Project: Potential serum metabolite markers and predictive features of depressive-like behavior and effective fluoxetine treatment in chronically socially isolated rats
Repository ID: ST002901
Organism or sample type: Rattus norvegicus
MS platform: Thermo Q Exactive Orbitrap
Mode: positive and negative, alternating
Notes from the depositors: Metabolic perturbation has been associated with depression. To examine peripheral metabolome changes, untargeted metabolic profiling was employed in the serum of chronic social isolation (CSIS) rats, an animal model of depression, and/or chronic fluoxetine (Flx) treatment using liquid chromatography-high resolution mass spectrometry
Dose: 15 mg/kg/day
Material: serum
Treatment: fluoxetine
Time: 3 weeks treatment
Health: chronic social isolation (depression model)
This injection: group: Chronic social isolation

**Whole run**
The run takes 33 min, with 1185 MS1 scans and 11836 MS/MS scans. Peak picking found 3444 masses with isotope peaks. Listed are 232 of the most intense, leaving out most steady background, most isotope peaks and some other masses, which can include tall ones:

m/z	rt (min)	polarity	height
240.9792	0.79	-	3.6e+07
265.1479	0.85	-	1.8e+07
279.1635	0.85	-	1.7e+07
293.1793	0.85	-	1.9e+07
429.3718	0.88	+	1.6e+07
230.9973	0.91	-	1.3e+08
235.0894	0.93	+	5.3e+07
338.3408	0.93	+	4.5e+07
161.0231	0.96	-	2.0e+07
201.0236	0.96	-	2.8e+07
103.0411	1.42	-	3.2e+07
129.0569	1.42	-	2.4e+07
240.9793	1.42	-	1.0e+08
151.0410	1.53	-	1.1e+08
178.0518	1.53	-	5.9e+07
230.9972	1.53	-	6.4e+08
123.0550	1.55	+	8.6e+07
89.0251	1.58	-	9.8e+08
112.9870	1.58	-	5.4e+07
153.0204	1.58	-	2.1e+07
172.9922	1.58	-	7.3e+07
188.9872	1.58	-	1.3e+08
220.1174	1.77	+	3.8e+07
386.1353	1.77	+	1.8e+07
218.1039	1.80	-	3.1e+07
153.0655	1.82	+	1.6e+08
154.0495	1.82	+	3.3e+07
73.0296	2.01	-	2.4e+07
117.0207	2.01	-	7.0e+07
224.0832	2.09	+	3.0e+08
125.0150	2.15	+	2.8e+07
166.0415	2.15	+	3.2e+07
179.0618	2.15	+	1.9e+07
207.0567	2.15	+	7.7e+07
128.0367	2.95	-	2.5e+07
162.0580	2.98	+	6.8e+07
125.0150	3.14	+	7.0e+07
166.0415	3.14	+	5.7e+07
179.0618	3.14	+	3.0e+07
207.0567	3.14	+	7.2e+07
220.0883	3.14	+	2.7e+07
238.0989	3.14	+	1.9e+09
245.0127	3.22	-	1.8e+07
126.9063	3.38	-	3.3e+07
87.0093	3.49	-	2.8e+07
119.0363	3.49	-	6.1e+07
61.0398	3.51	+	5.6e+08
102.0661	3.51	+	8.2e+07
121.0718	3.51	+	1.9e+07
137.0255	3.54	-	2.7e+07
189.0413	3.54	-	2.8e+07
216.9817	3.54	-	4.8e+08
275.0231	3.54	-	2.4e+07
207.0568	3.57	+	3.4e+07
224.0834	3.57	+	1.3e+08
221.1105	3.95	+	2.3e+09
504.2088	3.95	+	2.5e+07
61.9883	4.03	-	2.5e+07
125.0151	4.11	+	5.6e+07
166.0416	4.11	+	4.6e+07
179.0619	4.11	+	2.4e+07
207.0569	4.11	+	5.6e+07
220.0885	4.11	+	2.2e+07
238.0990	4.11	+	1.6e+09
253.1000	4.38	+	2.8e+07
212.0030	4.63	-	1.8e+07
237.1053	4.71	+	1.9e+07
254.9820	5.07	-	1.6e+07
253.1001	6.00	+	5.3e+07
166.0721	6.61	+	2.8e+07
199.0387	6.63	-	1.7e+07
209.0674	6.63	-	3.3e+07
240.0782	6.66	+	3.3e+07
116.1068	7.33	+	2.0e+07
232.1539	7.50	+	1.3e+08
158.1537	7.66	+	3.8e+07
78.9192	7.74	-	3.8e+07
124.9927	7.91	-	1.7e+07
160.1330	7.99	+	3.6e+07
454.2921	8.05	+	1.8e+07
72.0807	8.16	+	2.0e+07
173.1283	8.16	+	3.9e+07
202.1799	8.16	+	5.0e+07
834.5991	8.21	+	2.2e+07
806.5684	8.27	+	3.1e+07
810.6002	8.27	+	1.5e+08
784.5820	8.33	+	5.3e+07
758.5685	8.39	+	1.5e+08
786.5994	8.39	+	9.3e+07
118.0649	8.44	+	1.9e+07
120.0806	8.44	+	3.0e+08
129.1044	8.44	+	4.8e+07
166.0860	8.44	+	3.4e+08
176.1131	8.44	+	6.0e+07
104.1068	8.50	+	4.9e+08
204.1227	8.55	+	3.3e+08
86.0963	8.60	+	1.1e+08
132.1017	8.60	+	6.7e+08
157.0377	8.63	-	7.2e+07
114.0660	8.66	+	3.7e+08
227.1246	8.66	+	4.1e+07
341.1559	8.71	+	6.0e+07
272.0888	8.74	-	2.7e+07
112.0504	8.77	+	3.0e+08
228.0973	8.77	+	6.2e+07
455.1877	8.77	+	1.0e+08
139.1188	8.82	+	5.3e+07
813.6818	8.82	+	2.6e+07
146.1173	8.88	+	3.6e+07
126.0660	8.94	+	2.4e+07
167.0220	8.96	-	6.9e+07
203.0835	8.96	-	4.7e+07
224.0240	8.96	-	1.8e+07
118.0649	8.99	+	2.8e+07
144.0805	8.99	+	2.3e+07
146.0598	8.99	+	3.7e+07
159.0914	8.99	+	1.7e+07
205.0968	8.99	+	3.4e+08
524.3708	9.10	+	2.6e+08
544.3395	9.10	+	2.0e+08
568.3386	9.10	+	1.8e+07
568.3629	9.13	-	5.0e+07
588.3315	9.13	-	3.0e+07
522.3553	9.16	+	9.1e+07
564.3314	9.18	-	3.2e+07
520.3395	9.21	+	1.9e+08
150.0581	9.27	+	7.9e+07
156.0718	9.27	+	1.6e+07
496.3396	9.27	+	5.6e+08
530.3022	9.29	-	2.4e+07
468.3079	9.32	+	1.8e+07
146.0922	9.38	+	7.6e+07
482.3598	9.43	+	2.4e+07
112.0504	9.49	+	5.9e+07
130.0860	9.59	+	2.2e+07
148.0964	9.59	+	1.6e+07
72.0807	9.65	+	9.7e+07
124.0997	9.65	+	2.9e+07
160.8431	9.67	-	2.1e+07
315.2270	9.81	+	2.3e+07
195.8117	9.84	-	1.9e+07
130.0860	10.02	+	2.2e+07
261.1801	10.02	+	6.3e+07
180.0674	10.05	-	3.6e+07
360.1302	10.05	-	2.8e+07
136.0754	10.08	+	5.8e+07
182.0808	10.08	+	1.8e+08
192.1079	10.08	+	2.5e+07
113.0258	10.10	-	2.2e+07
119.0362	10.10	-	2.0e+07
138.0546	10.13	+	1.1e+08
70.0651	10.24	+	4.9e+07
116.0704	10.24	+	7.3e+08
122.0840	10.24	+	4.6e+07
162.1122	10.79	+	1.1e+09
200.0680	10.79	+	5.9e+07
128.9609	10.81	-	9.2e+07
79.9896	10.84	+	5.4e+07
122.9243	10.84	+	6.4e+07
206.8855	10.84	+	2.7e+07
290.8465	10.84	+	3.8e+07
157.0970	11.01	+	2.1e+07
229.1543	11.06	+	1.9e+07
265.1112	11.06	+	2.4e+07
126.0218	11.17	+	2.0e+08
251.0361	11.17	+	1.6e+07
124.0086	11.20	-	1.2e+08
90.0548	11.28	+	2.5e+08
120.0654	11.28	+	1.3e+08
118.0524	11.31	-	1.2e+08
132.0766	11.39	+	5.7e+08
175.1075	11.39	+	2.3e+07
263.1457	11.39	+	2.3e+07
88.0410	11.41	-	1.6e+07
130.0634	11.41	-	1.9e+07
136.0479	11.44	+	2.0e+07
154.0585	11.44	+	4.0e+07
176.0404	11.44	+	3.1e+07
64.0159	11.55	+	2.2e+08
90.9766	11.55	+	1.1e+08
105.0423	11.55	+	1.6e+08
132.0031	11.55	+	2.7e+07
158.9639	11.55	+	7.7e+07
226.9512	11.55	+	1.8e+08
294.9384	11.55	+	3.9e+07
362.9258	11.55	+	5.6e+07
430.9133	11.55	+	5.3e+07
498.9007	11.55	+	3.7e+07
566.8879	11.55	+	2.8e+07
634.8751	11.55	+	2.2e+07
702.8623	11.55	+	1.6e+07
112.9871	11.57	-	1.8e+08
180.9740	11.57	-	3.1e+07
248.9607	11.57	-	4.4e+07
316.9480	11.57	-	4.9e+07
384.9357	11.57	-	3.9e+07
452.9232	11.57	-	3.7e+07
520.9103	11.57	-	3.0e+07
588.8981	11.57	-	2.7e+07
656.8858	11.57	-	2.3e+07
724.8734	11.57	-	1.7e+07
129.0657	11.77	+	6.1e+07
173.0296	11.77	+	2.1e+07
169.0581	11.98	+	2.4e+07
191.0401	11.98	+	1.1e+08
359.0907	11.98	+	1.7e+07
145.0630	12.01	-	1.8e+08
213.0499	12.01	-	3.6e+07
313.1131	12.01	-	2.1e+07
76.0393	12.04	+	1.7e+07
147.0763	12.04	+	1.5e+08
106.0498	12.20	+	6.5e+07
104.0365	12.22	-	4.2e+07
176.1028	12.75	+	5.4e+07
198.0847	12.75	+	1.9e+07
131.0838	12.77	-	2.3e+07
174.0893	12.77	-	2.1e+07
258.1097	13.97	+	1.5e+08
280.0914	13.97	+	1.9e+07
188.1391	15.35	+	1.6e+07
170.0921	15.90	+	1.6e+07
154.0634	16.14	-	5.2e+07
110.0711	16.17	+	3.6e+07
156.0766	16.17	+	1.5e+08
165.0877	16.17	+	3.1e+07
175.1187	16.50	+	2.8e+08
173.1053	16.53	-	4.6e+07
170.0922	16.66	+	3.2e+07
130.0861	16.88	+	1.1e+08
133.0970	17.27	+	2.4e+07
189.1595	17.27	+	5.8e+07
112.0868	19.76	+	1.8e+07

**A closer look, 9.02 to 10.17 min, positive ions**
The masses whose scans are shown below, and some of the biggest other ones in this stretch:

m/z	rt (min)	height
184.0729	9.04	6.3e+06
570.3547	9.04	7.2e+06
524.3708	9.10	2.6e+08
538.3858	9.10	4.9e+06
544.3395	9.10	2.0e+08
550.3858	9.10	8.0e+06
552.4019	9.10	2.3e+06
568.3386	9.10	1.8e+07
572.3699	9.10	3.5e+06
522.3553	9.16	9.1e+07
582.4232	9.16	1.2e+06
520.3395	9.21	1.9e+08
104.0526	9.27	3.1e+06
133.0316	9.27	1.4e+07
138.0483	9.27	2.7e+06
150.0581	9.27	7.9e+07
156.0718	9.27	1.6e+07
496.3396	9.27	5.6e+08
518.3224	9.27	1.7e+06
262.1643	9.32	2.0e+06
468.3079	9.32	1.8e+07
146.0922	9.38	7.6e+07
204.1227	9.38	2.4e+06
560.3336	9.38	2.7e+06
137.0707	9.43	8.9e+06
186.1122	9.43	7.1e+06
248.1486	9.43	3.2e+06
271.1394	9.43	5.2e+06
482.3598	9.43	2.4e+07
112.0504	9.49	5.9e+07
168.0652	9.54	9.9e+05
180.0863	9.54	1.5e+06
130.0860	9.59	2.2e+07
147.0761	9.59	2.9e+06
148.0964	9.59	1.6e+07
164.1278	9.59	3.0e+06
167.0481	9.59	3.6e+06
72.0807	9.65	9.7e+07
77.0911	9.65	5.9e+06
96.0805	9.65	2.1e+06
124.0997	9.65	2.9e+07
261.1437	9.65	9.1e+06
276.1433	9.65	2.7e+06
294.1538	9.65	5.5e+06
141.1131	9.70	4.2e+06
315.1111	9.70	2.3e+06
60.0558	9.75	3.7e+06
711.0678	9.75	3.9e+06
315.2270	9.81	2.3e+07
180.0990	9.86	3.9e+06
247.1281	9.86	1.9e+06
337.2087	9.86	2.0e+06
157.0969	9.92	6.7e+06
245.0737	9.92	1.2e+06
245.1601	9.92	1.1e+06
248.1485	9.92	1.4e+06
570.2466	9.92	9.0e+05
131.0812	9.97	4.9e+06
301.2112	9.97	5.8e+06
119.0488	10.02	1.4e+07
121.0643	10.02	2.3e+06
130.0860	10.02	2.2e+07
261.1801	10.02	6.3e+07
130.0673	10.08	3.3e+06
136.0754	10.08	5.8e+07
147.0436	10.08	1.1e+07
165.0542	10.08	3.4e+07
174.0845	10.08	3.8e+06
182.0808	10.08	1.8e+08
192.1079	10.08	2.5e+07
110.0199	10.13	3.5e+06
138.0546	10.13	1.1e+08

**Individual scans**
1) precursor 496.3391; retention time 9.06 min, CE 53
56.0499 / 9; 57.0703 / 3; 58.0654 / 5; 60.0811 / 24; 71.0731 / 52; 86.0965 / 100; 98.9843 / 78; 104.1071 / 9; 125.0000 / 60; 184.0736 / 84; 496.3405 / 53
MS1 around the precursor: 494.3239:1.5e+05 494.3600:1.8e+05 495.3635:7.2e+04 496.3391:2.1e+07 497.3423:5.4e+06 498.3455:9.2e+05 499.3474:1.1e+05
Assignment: Level 3: LPC 16:0 | C24H50NO7P | [M+H]+.
Assigned peaks: 496.3405 C24H51NO7P+ (precursor); 184.0736 C5H15NO4P+; 125.0000 C2H6O4P+; 104.1071 C5H14NO+; 98.9843 H4O4P+; 86.0965 C5H12N+; 60.0811 C3H10N+; 58.0654 C3H8N+; 56.0499 C3H6N+

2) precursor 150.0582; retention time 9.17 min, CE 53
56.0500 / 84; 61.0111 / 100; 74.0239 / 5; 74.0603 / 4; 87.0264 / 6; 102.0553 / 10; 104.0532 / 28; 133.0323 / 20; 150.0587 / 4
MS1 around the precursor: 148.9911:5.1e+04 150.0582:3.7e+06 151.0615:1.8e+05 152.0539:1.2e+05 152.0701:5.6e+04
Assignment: [M+H]+ of Methionine (C5H11NO2S); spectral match. CSCCC(N)C(=O)O. Compound class: Carboxylic acids and derivatives.
Assigned peaks: 150.0587 C5H12NO2S+ (precursor); 133.0323 C5H9O2S+; 104.0532 C4H10NS+; 102.0553 C4H8NO2+; 87.0264 C4H7S+; 74.0603 C3H8NO+; 74.0239 C2H4NO2+; 61.0111 C2H5S+; 56.0500 C3H6N+

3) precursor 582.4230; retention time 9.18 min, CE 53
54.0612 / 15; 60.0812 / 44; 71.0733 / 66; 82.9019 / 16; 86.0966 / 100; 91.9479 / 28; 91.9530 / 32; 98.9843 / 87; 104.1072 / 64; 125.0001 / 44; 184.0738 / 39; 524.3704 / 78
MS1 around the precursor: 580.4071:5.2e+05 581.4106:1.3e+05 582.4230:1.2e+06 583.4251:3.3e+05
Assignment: Unknown.

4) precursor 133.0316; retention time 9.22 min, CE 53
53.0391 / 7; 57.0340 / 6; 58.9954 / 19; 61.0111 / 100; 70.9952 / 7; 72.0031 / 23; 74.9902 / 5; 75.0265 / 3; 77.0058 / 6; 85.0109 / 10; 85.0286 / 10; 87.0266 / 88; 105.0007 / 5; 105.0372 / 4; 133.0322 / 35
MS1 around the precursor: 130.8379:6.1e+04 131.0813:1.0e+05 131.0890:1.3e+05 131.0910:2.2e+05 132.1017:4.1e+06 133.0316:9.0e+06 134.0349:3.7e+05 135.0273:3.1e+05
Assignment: Elutes with scan 2, and together they fit one molecule, C5H11NO2S, as [M+H]+ there and [M+H-NH3]+ here. So this ion is probably C5H9O2S+.
Assigned peaks: 133.0322 C5H9O2S+ (precursor); 105.0007 C3H5O2S+; 87.0266 C4H7S+; 85.0286 C4H5O2+; 85.0109 C4H5S+; 77.0058 C2H5OS+; 74.9902 C2H3OS+; 70.9952 C3H3S+; 61.0111 C2H5S+; 58.9954 C2H3S+; 57.0340 C3H5O+; 53.0391 C4H5+

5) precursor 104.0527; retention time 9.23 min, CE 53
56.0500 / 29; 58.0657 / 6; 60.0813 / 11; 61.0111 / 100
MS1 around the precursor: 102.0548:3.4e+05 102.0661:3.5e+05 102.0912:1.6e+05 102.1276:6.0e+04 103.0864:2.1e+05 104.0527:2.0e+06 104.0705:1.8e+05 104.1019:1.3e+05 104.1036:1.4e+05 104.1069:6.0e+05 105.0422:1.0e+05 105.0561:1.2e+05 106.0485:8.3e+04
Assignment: Comes out with scan 2, whose fragments include this mass, so it may be a piece formed before the scan. From this scan alone: Ion formula C4H10NS+; adduct and structure open. Possibly formed in the source. (p = 1.00).
Assigned peaks: 61.0111 C2H5S+; 60.0813 C3H10N+; 58.0657 C3H8N+; 56.0500 C3H6N+

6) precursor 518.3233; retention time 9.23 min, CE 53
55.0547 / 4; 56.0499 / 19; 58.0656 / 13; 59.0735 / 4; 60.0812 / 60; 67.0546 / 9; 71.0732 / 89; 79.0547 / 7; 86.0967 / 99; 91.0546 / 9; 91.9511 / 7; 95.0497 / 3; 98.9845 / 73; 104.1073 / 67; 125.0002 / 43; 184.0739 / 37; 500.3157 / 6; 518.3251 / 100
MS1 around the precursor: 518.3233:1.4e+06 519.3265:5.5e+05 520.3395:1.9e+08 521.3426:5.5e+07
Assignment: Appears at about the same time as scan 1, and together they fit one molecule, C24H50NO7P, as [M+H]+ there and [M+Na]+ here. From this scan alone: Ion formula C26H49NO7P+; adduct and structure open. (p = 0.99). Likely class: Glycerophospholipids.
Assigned peaks: 518.3251 C26H49NO7P+ (precursor); 500.3157 C26H47NO6P+; 184.0739 C5H15NO4P+; 125.0002 C2H6O4P+; 104.1073 C5H14NO+; 98.9845 H4O4P+; 91.0546 C7H7+; 86.0967 C5H12N+; 79.0547 C6H7+; 67.0546 C5H7+; 60.0812 C3H10N+; 58.0656 C3H8N+; 56.0499 C3H6N+; 55.0547 C4H7+

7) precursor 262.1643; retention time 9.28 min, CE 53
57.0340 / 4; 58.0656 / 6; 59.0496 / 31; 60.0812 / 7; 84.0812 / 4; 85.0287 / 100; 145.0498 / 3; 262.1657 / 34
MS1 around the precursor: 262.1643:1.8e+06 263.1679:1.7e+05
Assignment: Level 3: CAR 5:0;O | C12H23NO5 | [M+H]+.
Assigned peaks: 262.1657 C12H24NO5+ (precursor); 85.0287 C4H5O2+; 60.0812 C3H10N+; 59.0496 C3H7O+; 58.0656 C3H8N+; 57.0340 C3H5O+

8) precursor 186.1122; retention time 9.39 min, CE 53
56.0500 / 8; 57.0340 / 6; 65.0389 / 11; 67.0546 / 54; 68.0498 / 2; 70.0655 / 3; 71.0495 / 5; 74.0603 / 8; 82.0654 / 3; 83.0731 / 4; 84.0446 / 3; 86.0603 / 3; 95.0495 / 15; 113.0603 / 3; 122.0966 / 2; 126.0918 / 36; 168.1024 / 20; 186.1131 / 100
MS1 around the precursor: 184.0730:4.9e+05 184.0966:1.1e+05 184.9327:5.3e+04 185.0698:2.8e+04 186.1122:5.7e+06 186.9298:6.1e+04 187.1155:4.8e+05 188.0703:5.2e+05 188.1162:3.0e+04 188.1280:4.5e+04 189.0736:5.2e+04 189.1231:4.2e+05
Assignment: Ion formula C9H16NO3+; adduct and structure open. (p = 1.00).
Assigned peaks: 186.1131 C9H16NO3+ (precursor); 168.1024 C9H14NO2+; 126.0918 C7H12NO+; 122.0966 C8H12N+; 113.0603 C6H9O2+; 95.0495 C6H7O+; 86.0603 C4H8NO+; 84.0446 C4H6NO+; 82.0654 C5H8N+; 74.0603 C3H8NO+; 71.0495 C4H7O+; 70.0655 C4H8N+; 68.0498 C4H6N+; 67.0546 C5H7+; 65.0389 C5H5+; 57.0340 C3H5O+; 56.0500 C3H6N+

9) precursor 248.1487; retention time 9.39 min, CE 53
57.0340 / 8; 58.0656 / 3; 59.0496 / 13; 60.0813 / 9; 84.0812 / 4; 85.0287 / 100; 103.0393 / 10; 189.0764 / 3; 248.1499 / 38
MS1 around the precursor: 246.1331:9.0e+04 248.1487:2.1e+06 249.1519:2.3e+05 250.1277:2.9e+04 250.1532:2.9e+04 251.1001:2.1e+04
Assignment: CAR 4:0;O, C11H21NO5, [M+H]+ (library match).
Assigned peaks: 248.1499 C11H22NO5+ (precursor); 189.0764 C8H13O5+; 103.0393 C4H7O3+; 85.0287 C4H5O2+; 60.0813 C3H10N+

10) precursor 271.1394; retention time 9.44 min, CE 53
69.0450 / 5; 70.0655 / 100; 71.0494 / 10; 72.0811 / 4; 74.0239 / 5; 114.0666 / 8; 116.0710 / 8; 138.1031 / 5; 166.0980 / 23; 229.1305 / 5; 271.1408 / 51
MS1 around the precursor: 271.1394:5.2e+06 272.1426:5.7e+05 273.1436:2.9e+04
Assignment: Likely formula C11H18N4O4 ([M+H]+, ion C11H19N4O4+). (p = 0.99). Likely class: Carboxylic acids and derivatives.
Assigned peaks: 271.1408 C11H19N4O4+ (precursor); 229.1305 C9H17N4O3+; 166.0980 C8H12N3O+; 138.1031 C7H12N3+; 116.0710 C5H10NO2+; 114.0666 C4H8N3O+; 74.0239 C2H4NO2+; 71.0494 C4H7O+; 70.0655 C4H8N+; 69.0450 C3H5N2+
Candidates for C11H18N4O4 [M+H]+, with the chance of each: CC(=O)NC(CCCN=C1NC(=O)C(C)N1)C(=O)O (in silico) 0.16; none of these 0.84

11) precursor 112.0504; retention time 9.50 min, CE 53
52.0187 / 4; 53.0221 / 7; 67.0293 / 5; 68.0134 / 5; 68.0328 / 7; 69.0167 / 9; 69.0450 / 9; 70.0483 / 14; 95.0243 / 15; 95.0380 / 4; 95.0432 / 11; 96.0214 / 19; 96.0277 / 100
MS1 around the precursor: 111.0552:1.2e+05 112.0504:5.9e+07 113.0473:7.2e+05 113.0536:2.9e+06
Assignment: Likely formula C4H5N3O ([M+H]+, ion C4H6N3O+). Much of the strong signal is not assigned to this ion.

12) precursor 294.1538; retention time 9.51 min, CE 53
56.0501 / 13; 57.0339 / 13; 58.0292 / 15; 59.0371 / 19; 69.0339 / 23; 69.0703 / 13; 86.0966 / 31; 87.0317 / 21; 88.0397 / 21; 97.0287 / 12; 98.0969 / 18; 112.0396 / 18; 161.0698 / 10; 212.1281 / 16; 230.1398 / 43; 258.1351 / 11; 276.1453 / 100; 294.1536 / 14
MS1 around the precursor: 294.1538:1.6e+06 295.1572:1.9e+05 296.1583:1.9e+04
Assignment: Likely formula C12H23NO7 ([M+H]+, ion C12H24NO7+). (p = 0.96).
Assigned peaks: 294.1536 C12H24NO7+ (precursor); 276.1453 C12H22NO6+; 258.1351 C12H20NO5+; 230.1398 C11H20NO4+; 212.1281 C11H18NO3+; 112.0396 C5H6NO2+; 98.0969 C6H12N+; 97.0287 C5H5O2+; 88.0397 C3H6NO2+; 86.0966 C5H12N+; 69.0703 C5H9+; 69.0339 C4H5O+; 58.0292 C2H4NO+; 57.0339 C3H5O+; 56.0501 C3H6N+
Candidates for C12H23NO7 [M+H]+, with the chance of each: CC(C)CC(NC(C=O)C(O)C(O)C(O)CO)C(=O)O 0.15; CCC(C)C(NC(C=O)C(O)C(O)C(O)CO)C(=O)O (in silico) 0.05; none of these 0.80

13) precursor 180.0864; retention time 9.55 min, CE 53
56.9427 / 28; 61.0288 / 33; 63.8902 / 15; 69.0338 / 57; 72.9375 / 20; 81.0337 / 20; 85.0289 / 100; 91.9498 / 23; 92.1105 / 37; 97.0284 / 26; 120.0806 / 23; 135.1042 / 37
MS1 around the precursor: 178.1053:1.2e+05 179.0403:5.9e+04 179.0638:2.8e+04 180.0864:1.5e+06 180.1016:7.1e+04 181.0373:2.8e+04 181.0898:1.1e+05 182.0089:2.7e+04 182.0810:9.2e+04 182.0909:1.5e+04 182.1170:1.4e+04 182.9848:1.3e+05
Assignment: Ion formula C6H14NO5+; adduct and structure open. (p = 0.98). Likely class: Organooxygen compounds.
Assigned peaks: 97.0284 C5H5O2+; 85.0289 C4H5O2+; 81.0337 C5H5O+; 69.0338 C4H5O+; 61.0288 C2H5O2+

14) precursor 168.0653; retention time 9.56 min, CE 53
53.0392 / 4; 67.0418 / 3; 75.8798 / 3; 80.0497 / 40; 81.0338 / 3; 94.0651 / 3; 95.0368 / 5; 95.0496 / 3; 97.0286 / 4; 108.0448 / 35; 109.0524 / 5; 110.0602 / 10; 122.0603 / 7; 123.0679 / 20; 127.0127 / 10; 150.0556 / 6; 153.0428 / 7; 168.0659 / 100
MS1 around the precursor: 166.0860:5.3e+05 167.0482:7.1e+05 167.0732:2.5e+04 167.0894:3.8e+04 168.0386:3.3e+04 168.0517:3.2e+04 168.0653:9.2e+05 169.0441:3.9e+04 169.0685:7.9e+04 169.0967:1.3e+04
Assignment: Ion formula C8H10NO3+; adduct and structure open. (p = 1.00).
Assigned peaks: 168.0659 C8H10NO3+ (precursor); 153.0428 C7H7NO3+•; 150.0556 C8H8NO2+; 123.0679 C7H9NO+•; 122.0603 C7H8NO+; 110.0602 C6H8NO+; 109.0524 C6H7NO+•; 108.0448 C6H6NO+; 97.0286 C5H5O2+; 95.0496 C6H7O+; 95.0368 C5H5NO+•; 94.0651 C6H8N+; 81.0338 C5H5O+; 80.0497 C5H6N+; 53.0392 C4H5+

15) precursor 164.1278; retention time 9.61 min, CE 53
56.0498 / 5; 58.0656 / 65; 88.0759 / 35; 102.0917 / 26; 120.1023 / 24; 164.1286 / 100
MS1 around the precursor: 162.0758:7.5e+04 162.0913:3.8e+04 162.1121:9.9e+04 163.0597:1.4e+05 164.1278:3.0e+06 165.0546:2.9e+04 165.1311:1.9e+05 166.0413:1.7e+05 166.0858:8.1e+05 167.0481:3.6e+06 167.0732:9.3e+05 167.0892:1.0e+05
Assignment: Ion formula C7H18NO3+; adduct and structure open. (p = 0.96).
Assigned peaks: 164.1286 C7H18NO3+ (precursor); 120.1023 C5H14NO2+; 102.0917 C5H12NO+; 88.0759 C4H10NO+; 58.0656 C3H8N+; 56.0498 C3H6N+

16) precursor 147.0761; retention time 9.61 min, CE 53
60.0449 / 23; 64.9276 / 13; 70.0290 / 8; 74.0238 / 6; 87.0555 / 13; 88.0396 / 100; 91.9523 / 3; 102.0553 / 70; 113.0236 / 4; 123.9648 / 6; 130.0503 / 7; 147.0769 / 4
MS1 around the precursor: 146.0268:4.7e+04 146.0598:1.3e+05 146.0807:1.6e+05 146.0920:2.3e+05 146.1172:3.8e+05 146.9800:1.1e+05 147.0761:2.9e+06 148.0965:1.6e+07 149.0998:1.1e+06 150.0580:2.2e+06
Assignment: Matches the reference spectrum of Asparagine methyl ester. Formula C5H10N2O3, ion [M+H]+, structure COC(=O)C(N)CC(N)=O. Class: Organic acids and derivatives / Carboxylic acids and derivatives.
Assigned peaks: 147.0769 C5H11N2O3+ (precursor); 130.0503 C5H8NO3+; 102.0553 C4H8NO2+; 88.0396 C3H6NO2+; 87.0555 C3H7N2O+; 70.0290 C3H4NO+; 60.0449 C2H6NO+

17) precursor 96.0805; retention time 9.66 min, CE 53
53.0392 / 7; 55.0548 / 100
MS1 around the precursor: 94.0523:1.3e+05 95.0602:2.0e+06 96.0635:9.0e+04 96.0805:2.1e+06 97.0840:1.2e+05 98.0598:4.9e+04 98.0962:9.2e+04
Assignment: Ion formula C6H10N+; adduct and structure open. (p = 0.99).
Assigned peaks: 55.0548 C4H7+; 53.0392 C4H5+

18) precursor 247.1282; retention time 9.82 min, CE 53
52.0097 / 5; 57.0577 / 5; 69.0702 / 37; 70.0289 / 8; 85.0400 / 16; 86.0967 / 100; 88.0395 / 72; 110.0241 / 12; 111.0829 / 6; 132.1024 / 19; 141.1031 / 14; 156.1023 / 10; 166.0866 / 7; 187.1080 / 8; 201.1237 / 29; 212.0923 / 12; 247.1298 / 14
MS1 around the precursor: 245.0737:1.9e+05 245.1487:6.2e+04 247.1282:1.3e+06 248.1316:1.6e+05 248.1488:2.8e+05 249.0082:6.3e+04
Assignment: Tentative: aspartylleucine (C10H18N2O5, [M+H]+), CC(C)CC(NC(=O)C(N)CC(=O)O)C(=O)O, or a close isomer. Class: Carboxylic acids and derivatives.
Assigned peaks: 247.1298 C10H19N2O5+ (precursor); 212.0923 C10H14NO4+; 201.1237 C9H17N2O3+; 187.1080 C8H15N2O3+; 166.0866 C9H12NO2+; 156.1023 C8H14NO2+; 141.1031 C7H13N2O+; 132.1024 C6H14NO2+; 110.0241 C5H4NO2+; 88.0395 C3H6NO2+; 86.0967 C5H12N+; 85.0400 C3H5N2O+; 70.0289 C3H4NO+; 69.0702 C5H9+

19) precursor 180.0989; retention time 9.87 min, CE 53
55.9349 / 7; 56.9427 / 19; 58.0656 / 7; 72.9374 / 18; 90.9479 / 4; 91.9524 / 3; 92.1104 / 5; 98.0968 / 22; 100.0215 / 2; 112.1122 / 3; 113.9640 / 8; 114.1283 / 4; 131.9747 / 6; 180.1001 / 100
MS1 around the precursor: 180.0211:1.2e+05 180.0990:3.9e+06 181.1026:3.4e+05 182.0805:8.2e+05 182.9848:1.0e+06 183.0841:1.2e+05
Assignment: Ion formula C8H15NNaO2+; adduct and structure open. This ion alone may not settle the call.

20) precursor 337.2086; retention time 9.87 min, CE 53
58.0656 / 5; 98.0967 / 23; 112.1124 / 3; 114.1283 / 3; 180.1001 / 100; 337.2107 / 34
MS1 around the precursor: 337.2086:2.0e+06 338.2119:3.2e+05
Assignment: Tentative formulas, best first: C16H30N2NaO4+ 0.17.

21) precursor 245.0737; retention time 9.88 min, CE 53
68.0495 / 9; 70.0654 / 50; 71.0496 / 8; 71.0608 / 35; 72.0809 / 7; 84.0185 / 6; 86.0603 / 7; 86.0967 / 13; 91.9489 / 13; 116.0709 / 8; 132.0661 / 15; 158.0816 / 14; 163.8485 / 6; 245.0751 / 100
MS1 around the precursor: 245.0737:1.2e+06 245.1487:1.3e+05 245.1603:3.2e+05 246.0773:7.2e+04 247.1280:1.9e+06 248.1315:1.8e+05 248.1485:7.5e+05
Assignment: Tentative formulas, best first: C7H14N2NaO6+ 0.40.

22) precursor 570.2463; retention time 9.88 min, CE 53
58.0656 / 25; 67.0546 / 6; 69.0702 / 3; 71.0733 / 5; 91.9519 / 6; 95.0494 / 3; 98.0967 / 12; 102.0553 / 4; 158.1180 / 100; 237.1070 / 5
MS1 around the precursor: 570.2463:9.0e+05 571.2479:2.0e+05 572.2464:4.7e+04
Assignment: Tentative formulas, best first: C26H40N3O9S+ 0.10.

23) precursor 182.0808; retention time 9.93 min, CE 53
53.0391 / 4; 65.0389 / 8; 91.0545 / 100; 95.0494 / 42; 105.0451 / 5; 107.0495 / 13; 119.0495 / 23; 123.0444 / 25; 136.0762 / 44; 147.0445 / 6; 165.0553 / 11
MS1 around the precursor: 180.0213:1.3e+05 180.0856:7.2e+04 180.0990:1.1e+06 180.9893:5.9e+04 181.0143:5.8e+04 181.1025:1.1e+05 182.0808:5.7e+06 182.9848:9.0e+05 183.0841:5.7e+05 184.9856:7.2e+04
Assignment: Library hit: Tyrosine; C9H11NO3; [M+H]+; NC(Cc1ccc(O)cc1)C(=O)O.
Assigned peaks: 165.0553 C9H9O3+; 147.0445 C9H7O2+; 136.0762 C8H10NO+ tyrosine immonium; 123.0444 C7H7O2+; 119.0495 C8H7O+; 107.0495 C7H7O+ hydroxybenzyl; 95.0494 C6H7O+ from *c1ccc(O)cc1; 91.0545 C7H7+ benzyl/tropylium; 65.0389 C5H5+

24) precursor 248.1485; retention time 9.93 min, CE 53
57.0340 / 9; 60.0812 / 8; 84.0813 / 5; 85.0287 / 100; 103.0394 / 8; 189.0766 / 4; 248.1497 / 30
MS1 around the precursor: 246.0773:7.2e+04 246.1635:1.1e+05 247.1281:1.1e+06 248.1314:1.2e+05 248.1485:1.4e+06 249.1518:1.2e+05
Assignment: [M+H]+ of CAR 4:0;O, C11H21NO5; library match, given at the level the spectrum supports. Class: acylcarnitine.
Assigned peaks: 248.1497 C11H22NO5+ (precursor); 189.0766 C8H13O5+; 103.0394 C4H7O3+; 85.0287 C4H5O2+; 60.0812 C3H10N+

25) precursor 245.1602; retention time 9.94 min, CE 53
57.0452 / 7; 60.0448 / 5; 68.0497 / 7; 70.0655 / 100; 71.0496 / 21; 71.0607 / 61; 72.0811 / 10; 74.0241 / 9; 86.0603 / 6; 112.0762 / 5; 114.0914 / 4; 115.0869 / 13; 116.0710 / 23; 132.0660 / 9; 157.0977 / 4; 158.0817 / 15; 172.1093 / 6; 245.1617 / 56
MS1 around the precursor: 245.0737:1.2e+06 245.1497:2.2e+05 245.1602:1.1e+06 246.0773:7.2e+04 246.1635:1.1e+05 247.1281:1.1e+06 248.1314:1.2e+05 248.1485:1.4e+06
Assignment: Likely formula C10H20N4O3 ([M+H]+, ion C10H21N4O3+). (p = 0.97). Likely class: Carboxylic acids and derivatives.
Assigned peaks: 245.1617 C10H21N4O3+ (precursor); 172.1093 C7H14N3O2+; 158.0817 C7H12NO3+; 157.0977 C7H13N2O2+; 132.0660 C5H10NO3+; 116.0710 C5H10NO2+; 115.0869 C5H11N2O+; 114.0914 C6H12NO+; 112.0762 C6H10NO+; 86.0603 C4H8NO+; 74.0241 C2H4NO2+; 72.0811 C4H10N+; 71.0607 C3H7N2+; 71.0496 C4H7O+; 70.0655 C4H8N+; 68.0497 C4H6N+; 60.0448 C2H6NO+; 57.0452 C2H5N2+
Candidates for C10H20N4O3 [M+H]+, with the chance of each: CN=C(NC)NCCCC(NC(C)=O)C(=O)O (in silico) 0.22; none of these 0.78

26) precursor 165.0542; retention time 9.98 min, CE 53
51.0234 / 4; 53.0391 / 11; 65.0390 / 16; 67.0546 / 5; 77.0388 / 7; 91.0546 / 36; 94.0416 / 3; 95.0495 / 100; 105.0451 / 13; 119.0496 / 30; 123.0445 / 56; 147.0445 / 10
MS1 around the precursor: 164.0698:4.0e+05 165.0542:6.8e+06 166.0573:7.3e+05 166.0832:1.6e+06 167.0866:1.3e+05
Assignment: Appears at about the same time as scan 23, and together they fit one molecule, C9H11NO3, as [M+H]+ there and [M+H-NH3]+ here. That would make the ion C9H9O3+.
Assigned peaks: 147.0445 C9H7O2+; 123.0445 C7H7O2+; 119.0496 C8H7O+; 95.0495 C6H7O+; 91.0546 C7H7+; 77.0388 C6H5+; 67.0546 C5H7+; 65.0390 C5H5+; 53.0391 C4H5+

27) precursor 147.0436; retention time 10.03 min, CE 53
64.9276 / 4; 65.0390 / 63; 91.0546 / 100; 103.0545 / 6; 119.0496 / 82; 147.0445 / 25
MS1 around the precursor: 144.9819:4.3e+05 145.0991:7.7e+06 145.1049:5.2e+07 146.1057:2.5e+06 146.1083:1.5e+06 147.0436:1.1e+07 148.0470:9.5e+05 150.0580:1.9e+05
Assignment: Ion formula C9H7O2+; adduct and structure open. (p = 1.00).
Assigned peaks: 147.0445 C9H7O2+ (precursor); 119.0496 C8H7O+; 103.0545 C8H7+; 91.0546 C7H7+; 65.0390 C5H5+

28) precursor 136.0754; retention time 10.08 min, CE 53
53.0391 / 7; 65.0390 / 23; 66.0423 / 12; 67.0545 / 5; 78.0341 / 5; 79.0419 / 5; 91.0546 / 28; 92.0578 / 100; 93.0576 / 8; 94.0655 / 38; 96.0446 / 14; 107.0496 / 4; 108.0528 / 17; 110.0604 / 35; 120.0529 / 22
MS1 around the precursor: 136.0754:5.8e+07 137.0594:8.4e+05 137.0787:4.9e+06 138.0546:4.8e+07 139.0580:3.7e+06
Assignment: Elutes with scan 23, which has this ion among its fragments, so it may be a piece formed before the scan. Without that clue: Ion formula C8H10NO+; adduct and structure open. Much of the strong signal is not assigned to this ion.

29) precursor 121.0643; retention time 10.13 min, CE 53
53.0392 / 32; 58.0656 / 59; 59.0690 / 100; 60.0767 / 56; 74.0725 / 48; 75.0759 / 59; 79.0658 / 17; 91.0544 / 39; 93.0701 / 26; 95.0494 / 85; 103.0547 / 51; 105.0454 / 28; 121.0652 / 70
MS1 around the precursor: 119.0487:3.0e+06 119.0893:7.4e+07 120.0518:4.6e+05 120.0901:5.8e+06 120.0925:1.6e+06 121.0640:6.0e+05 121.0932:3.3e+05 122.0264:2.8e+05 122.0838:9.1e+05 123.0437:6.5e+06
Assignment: Ion formula C8H9O+; adduct and structure open.

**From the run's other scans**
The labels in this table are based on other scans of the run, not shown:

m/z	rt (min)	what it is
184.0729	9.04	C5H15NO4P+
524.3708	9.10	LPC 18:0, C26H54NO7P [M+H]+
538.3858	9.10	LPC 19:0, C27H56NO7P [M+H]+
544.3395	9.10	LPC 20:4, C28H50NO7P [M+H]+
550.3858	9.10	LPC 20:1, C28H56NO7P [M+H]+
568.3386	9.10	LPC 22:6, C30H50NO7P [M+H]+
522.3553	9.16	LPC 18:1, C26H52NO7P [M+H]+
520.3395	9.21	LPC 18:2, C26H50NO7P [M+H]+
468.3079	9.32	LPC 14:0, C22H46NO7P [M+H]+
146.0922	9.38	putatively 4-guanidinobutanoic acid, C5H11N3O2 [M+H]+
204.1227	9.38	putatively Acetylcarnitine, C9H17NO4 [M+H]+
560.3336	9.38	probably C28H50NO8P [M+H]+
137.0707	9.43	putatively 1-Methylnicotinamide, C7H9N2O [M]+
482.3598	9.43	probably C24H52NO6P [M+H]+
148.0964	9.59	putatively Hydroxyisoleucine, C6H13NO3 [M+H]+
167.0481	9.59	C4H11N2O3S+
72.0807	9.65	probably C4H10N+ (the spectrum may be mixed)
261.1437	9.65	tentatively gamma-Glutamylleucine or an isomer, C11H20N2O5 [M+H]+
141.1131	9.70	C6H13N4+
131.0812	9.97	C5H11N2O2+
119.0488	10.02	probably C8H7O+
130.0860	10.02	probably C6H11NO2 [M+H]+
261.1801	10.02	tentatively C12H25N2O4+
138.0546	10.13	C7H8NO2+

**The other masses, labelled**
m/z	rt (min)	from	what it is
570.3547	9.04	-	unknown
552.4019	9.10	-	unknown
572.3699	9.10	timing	probably [M+Na]+ of the molecule that gives 550.3858 (LPC 20:1)
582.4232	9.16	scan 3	unknown
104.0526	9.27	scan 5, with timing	C4H10NS+, probably an in-source fragment of the molecule that gives 150.0581 (putatively Methionine)
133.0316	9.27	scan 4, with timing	probably [M+H-NH3]+ of the molecule that gives 150.0581 (putatively Methionine)
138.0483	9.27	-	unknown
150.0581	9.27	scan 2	putatively Methionine, C5H11NO2S [M+H]+
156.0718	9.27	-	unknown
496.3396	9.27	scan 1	LPC 16:0, C24H50NO7P [M+H]+
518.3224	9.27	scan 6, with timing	C26H49NO7P+, though it may just be [M+Na]+ of the molecule that gives 496.3396 (LPC 16:0)
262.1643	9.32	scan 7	CAR 5:0;O, C12H23NO5 [M+H]+
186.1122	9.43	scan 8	C9H16NO3+
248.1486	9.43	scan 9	putatively CAR 4:0;O, C11H21NO5 [M+H]+
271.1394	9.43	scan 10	probably C11H18N4O4 [M+H]+
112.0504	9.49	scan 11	probably C4H5N3O [M+H]+ (the spectrum may be mixed)
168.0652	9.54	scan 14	C8H10NO3+
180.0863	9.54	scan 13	C6H14NO5+
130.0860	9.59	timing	probably [M+H-H2O]+ of the molecule that gives 148.0964 (putatively Hydroxyisoleucine)
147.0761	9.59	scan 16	putatively Asparagine methyl ester, C5H10N2O3 [M+H]+
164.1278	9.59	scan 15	C7H18NO3+
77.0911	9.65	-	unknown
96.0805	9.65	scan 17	C6H10N+
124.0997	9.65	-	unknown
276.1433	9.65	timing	probably [M+H-H2O]+ of the molecule that gives 294.1538 (C12H23NO7)
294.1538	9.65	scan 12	probably C12H23NO7 [M+H]+
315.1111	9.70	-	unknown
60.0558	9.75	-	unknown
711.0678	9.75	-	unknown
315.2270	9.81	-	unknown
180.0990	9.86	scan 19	probably C8H15NNaO2+
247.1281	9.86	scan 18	tentatively aspartylleucine or an isomer, C10H18N2O5 [M+H]+
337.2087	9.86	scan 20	unknown
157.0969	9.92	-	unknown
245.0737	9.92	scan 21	unknown
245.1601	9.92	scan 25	probably C10H20N4O3 [M+H]+
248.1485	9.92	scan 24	putatively CAR 4:0;O, C11H21NO5 [M+H]+
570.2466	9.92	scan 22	unknown
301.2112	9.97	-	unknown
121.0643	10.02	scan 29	probably C8H9O+
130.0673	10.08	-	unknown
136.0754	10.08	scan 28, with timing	C8H10NO+, probably an in-source fragment of the molecule that gives 182.0808 (putatively Tyrosine)
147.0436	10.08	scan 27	C9H7O2+
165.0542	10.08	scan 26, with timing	probably [M+H-NH3]+ of the molecule that gives 182.0808 (putatively Tyrosine)
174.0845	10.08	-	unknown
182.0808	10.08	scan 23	putatively Tyrosine, C9H11NO3 [M+H]+
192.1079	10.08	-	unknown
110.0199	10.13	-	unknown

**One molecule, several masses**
- At 9.10 min, 2 masses probably come from one molecule, LPC 20:1 (C28H56NO7P): 550.3858 [M+H]+ and 572.3699 [M+Na]+.
- At 9.27 min, 3 masses probably come from one molecule, putatively Methionine (C5H11NO2S): 150.0581 [M+H]+, 133.0316 [M+H-NH3]+ and 104.0526 fragment.
- At 9.59 min, 2 masses probably come from one molecule, putatively Hydroxyisoleucine (C6H13NO3): 148.0964 [M+H]+ and 130.0860 [M+H-H2O]+.
- At 9.65 min, 2 masses probably come from one molecule, C12H23NO7: 294.1538 [M+H]+ and 276.1433 [M+H-H2O]+.
- At 10.08 min, 3 masses probably come from one molecule, putatively Tyrosine (C9H11NO3): 182.0808 [M+H]+, 165.0542 [M+H-NH3]+ and 136.0754 fragment.